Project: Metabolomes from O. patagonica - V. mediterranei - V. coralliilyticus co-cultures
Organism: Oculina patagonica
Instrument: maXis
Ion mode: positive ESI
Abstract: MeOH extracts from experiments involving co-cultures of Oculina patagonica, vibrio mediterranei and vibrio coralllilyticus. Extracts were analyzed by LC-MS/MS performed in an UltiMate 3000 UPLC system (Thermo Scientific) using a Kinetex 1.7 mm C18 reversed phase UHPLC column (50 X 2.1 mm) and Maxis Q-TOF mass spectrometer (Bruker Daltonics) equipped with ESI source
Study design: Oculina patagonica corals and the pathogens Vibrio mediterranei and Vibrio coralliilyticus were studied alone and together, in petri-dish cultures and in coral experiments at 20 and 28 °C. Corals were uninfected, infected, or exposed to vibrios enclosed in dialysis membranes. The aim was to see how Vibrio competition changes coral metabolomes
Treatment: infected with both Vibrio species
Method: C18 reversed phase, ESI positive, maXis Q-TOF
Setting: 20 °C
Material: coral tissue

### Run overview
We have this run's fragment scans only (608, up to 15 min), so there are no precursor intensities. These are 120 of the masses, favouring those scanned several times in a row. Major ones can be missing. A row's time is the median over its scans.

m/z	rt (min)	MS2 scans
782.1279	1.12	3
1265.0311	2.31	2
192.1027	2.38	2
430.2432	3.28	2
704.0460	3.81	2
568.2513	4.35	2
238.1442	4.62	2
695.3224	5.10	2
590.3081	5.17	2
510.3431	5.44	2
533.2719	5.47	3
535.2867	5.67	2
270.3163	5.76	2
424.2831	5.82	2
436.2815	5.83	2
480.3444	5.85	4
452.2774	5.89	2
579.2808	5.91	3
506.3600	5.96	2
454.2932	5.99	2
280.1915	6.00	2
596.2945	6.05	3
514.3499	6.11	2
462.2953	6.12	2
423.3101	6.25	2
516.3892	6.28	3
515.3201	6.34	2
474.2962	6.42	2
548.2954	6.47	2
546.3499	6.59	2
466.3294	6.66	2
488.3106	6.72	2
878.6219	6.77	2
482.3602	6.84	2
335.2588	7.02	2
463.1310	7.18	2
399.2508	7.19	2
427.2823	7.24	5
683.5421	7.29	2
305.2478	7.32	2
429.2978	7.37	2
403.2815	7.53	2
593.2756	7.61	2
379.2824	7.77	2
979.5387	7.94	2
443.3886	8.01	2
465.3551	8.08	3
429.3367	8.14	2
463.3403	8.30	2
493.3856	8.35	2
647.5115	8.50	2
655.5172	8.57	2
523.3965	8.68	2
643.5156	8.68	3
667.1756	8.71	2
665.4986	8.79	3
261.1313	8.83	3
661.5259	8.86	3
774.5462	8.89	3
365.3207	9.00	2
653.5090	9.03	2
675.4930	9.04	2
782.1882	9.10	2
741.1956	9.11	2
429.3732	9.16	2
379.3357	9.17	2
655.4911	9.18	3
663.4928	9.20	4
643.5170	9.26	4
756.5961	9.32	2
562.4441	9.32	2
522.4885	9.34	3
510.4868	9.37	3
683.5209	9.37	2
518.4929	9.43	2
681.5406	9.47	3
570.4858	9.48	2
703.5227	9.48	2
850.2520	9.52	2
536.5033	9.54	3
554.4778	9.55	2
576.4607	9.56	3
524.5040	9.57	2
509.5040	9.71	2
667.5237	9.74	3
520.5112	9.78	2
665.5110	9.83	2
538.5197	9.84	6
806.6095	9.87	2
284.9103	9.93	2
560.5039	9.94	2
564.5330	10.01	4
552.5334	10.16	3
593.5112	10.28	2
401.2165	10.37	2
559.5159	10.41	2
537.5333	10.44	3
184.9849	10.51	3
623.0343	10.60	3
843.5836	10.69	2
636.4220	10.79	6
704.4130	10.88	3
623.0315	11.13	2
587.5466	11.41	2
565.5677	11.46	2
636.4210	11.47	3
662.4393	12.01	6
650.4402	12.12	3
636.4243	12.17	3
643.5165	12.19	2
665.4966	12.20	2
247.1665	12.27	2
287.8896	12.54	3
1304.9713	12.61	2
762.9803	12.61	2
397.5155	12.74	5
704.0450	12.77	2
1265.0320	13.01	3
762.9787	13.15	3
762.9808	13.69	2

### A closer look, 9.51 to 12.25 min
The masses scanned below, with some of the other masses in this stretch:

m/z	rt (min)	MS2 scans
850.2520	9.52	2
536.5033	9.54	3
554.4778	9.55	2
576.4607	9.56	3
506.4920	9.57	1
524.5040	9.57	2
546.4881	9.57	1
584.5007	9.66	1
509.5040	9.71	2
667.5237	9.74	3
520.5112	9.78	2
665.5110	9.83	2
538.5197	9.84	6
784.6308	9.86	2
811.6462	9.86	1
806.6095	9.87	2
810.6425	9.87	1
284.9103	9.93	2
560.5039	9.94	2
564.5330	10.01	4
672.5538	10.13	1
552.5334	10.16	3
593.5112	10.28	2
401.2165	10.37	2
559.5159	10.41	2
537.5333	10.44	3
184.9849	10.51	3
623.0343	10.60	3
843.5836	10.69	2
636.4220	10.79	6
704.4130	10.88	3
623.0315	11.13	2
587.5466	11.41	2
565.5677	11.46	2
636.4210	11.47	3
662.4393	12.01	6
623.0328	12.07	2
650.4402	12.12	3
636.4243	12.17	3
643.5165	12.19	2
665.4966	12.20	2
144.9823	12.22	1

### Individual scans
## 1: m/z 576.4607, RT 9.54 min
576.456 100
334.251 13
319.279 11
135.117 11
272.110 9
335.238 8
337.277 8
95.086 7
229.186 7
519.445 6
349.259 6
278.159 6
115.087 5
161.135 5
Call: Tentative composition C33H63NNaO5+. This ion alone may not settle the call.

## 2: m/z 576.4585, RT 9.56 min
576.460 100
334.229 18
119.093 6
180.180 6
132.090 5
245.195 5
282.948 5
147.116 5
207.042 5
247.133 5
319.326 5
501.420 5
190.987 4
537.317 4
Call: Tentative composition C33H63NNaO5+. This ion alone may not settle the call.

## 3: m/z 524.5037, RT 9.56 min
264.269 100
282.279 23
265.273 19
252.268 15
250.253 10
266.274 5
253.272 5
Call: Cer 18:1;O2/15:0, C33H65NO3, [M+H]+; ceramide by its class-specific fragments. Double-bond positions are not determined.
Peak formulas, by exact mass: 250.253 C17H32N+; 252.268 C17H34N+; 264.269 C18H34N+; 282.279 C18H36NO+

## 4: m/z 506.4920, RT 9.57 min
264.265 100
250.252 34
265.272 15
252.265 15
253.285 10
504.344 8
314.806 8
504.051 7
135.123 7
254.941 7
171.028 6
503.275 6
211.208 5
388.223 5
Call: Comes out with scan 3, and the two masses fit one molecule, C33H65NO3, as [M+H]+ there and [M+H-H2O]+ here. So this ion is probably C33H64NO2+.

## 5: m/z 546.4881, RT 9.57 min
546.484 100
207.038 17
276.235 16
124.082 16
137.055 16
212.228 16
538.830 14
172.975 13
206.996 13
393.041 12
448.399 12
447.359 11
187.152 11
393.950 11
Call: Appears at about the same time as scan 3, and together they fit one molecule, C33H65NO3, as [M+H]+ there and [M+Na]+ here. The ion is then C33H65NNaO3+.

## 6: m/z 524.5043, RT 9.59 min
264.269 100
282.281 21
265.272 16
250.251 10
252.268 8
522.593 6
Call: [M+H]+ of Cer 18:1;O2/15:0, C33H65NO3 (rule-based lipid annotation). Double-bond positions are not determined.
Peak formulas, by exact mass: 250.251 C17H32N+; 252.268 C17H34N+; 264.269 C18H34N+; 282.281 C18H36NO+

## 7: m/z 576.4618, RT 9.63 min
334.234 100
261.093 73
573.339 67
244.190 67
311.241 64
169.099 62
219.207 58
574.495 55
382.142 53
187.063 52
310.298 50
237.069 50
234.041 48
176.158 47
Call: Tentative composition C33H63NNaO5+. This ion alone may not settle the call.

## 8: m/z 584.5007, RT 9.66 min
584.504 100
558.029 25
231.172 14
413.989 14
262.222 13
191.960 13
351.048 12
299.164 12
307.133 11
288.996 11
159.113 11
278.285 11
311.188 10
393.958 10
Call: Ion formula C36H67NNaO3+; adduct and structure open. This ion alone may not settle the call.

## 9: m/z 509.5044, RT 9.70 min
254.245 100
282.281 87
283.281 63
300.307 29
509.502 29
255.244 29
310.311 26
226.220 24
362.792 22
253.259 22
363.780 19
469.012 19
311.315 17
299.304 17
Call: Ion formula C32H65N2O2+; adduct and structure open. This scan alone may not settle the call. Some main peaks are unassigned, so the spectrum may be mixed.

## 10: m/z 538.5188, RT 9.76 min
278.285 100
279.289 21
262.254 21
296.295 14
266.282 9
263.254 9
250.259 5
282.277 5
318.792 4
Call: Likely formula C34H67NO3 ([M+H]+, ion C34H68NO3+). Confidence 0.89. Likely class: Sphingolipids.
Peak formulas, by exact mass: 262.254 C18H32N+; 266.282 C18H36N+; 278.285 C19H36N+; 282.277 C18H36NO+; 296.295 C19H38NO+

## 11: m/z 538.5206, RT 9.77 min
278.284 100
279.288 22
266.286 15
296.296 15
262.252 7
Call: Tentatively the lipid Cer 34:1;O2 (C34H67NO3, [M+H]+). Confidence 0.56.
Peak formulas, by exact mass: 262.252 C18H32N+; 266.286 C18H36N+; 278.284 C19H36N+; 296.296 C19H38NO+

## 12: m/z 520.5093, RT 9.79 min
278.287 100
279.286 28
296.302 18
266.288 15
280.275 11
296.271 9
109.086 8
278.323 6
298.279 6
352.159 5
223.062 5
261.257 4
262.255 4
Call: Tentative composition C34H66NO2+. Some main peaks are unassigned, so the spectrum may be mixed.

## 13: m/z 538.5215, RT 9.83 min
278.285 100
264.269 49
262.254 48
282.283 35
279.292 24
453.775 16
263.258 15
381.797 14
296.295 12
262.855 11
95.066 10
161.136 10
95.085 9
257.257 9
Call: Probably Cer 34:1;O2, C34H67NO3, as [M+H]+. This scan alone may not settle the call. Confidence 0.83.
Peak formulas, by exact mass: 95.085 C7H11+; 262.254 C18H32N+; 264.269 C18H34N+; 278.285 C19H36N+; 296.295 C19H38NO+

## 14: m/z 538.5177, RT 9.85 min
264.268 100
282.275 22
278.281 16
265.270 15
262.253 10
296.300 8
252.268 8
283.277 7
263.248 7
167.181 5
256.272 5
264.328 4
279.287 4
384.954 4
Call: Probably Cer 34:1;O2, C34H67NO3, as [M+H]+. Confidence 0.90.
Peak formulas, by exact mass: 252.268 C17H34N+; 262.253 C18H32N+; 264.268 C18H34N+

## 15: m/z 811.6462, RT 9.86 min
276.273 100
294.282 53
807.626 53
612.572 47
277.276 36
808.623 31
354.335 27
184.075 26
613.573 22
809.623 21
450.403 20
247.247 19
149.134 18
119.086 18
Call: Tentative composition C47H88NO9+. The selected precursor is its M+1 isotope peak.

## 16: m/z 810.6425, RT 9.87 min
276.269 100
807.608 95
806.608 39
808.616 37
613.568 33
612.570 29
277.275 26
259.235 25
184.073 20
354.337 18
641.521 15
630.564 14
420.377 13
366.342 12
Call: Tentative composition C47H88NO9+. This scan alone may not settle the call.

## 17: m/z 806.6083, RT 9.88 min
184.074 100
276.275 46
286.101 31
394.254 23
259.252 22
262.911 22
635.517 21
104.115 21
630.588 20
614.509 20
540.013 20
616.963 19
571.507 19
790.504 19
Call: Level 4: C47H85NO7P+.
Peak formulas, by exact mass: 184.074 C5H15NO4P+; 571.507 C38H67O3+; 635.517 C39H72O4P+

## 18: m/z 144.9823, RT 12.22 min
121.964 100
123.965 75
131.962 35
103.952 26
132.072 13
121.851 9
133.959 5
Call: Reads as inorganic or metal-containing ion. Confidence 0.80.

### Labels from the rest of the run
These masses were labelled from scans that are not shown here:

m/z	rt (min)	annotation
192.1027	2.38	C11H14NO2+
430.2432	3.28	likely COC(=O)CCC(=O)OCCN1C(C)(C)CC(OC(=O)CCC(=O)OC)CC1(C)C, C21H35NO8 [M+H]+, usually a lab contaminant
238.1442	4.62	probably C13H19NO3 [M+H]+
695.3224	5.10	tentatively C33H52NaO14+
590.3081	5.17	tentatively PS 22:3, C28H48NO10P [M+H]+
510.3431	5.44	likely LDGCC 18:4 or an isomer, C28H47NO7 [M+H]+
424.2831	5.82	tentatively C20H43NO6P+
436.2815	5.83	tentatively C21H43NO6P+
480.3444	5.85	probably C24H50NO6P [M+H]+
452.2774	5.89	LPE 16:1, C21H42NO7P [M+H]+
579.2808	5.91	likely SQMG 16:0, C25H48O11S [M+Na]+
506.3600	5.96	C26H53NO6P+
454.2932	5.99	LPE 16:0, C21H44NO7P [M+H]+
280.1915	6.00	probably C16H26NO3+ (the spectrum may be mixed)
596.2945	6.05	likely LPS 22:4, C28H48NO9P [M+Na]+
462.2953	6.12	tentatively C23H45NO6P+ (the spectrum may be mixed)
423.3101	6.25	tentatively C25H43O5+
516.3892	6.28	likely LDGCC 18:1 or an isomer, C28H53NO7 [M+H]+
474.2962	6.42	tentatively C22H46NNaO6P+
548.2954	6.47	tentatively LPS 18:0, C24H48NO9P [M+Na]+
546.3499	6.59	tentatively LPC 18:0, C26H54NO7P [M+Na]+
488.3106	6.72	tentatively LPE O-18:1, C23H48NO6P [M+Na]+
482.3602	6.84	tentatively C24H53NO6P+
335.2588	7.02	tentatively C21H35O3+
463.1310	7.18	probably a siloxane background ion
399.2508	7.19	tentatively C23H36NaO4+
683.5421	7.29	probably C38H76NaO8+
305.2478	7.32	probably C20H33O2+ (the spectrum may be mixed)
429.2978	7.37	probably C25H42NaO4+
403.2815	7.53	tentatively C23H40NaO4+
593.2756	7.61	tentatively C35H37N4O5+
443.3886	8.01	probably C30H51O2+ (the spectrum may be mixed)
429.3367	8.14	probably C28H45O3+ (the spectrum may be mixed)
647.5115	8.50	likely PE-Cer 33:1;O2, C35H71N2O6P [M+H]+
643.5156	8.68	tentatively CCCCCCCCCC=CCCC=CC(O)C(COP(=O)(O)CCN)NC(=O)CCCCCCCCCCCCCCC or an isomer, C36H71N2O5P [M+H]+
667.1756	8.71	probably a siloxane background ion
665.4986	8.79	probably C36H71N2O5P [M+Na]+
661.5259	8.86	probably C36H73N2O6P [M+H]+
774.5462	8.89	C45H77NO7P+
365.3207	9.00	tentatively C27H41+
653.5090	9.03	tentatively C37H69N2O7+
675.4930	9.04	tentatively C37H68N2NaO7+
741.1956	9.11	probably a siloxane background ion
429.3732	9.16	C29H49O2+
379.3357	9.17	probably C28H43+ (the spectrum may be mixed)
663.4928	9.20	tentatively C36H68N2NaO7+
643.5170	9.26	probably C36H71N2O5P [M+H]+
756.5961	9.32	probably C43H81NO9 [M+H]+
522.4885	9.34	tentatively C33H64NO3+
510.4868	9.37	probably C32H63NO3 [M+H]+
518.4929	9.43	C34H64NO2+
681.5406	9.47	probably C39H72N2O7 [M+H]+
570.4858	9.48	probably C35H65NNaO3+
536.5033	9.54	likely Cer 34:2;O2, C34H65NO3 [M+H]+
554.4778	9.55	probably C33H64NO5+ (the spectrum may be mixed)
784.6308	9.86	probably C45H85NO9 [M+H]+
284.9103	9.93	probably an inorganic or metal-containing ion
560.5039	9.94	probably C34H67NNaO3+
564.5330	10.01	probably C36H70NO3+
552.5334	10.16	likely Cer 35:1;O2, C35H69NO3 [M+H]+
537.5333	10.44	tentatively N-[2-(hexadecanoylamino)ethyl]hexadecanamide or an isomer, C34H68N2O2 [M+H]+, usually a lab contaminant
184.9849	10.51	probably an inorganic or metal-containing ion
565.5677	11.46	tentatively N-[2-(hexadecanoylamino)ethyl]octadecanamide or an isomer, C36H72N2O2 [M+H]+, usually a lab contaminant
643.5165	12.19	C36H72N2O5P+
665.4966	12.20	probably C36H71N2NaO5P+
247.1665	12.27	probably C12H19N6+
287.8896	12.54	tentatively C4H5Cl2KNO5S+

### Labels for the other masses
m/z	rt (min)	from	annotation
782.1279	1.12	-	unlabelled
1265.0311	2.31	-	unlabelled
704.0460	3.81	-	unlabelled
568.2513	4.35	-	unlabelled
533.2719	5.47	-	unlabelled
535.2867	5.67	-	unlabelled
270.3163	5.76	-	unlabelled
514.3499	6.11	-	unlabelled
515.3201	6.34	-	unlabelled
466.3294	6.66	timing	probably [M+H]+ of the molecule that gives 488.3106 (tentatively LPE O-18:1)
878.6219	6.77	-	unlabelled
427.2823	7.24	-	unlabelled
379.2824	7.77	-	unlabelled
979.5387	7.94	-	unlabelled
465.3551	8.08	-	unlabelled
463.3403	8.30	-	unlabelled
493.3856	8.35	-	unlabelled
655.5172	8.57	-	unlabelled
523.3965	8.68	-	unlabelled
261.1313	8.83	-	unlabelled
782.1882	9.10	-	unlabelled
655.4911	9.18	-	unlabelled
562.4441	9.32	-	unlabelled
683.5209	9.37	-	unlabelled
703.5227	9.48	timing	probably [M+Na]+ of the molecule that gives 681.5406 (C39H72N2O7)
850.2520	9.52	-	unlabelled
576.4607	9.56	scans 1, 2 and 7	tentatively C33H63NNaO5+
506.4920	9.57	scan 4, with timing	probably [M+H-H2O]+ of the molecule that gives 524.5040 (Cer 18:1;O2/15:0)
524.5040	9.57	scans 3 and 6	Cer 18:1;O2/15:0, C33H65NO3 [M+H]+
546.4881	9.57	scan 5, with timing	probably [M+Na]+ of the molecule that gives 524.5040 (Cer 18:1;O2/15:0)
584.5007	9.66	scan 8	probably C36H67NNaO3+
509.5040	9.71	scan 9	probably C32H65N2O2+ (the spectrum may be mixed)
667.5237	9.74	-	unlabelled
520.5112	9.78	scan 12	tentatively C34H66NO2+ (the spectrum may be mixed)
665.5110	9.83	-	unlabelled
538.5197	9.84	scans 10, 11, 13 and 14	likely Cer 34:1;O2, C34H67NO3 [M+H]+
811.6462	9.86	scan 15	perhaps an isotope peak of C47H88NO9+
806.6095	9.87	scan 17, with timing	C47H85NO7P+, though it may just be [M+Na]+ of the molecule that gives 784.6308 (C45H85NO9)
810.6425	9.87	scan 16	tentatively C47H88NO9+
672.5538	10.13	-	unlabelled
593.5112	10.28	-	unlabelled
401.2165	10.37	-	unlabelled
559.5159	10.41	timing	probably [M+Na]+ of the molecule that gives 537.5333 (tentatively N-[2-(hexadecanoylamino)ethyl]hexadecanamide or an isomer), usually a lab contaminant
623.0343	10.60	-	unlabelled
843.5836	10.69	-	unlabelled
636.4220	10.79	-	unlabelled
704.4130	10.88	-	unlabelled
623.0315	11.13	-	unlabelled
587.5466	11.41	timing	probably [M+Na]+ of the molecule that gives 565.5677 (tentatively N-[2-(hexadecanoylamino)ethyl]octadecanamide or an isomer), usually a lab contaminant
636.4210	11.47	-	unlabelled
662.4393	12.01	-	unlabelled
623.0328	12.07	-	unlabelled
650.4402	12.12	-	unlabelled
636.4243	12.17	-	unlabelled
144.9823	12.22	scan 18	probably an inorganic or metal-containing ion
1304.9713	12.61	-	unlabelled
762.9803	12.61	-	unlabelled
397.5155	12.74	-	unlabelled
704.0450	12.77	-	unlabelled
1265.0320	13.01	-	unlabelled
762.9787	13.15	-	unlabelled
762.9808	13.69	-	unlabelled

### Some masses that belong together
- At 6.72 min, 2 masses probably come from one molecule, tentatively LPE O-18:1 (C23H48NO6P): 488.3106 [M+Na]+ and 466.3294 [M+H]+.
- At 9.47 min, 2 masses probably come from one molecule, C39H72N2O7: 681.5406 [M+H]+ and 703.5227 [M+Na]+.
- At 9.57 min, 3 masses probably come from one molecule, Cer 18:1;O2/15:0 (C33H65NO3): 524.5040 [M+H]+, 546.4881 [M+Na]+ and 506.4920 [M+H-H2O]+.
- At 10.44 min, 2 masses probably come from one molecule, tentatively N-[2-(hexadecanoylamino)ethyl]hexadecanamide or an isomer (C34H68N2O2), usually a lab contaminant: 537.5333 [M+H]+ and 559.5159 [M+Na]+.
- At 11.46 min, 2 masses probably come from one molecule, tentatively N-[2-(hexadecanoylamino)ethyl]octadecanamide or an isomer (C36H72N2O2), usually a lab contaminant: 565.5677 [M+H]+ and 587.5466 [M+Na]+.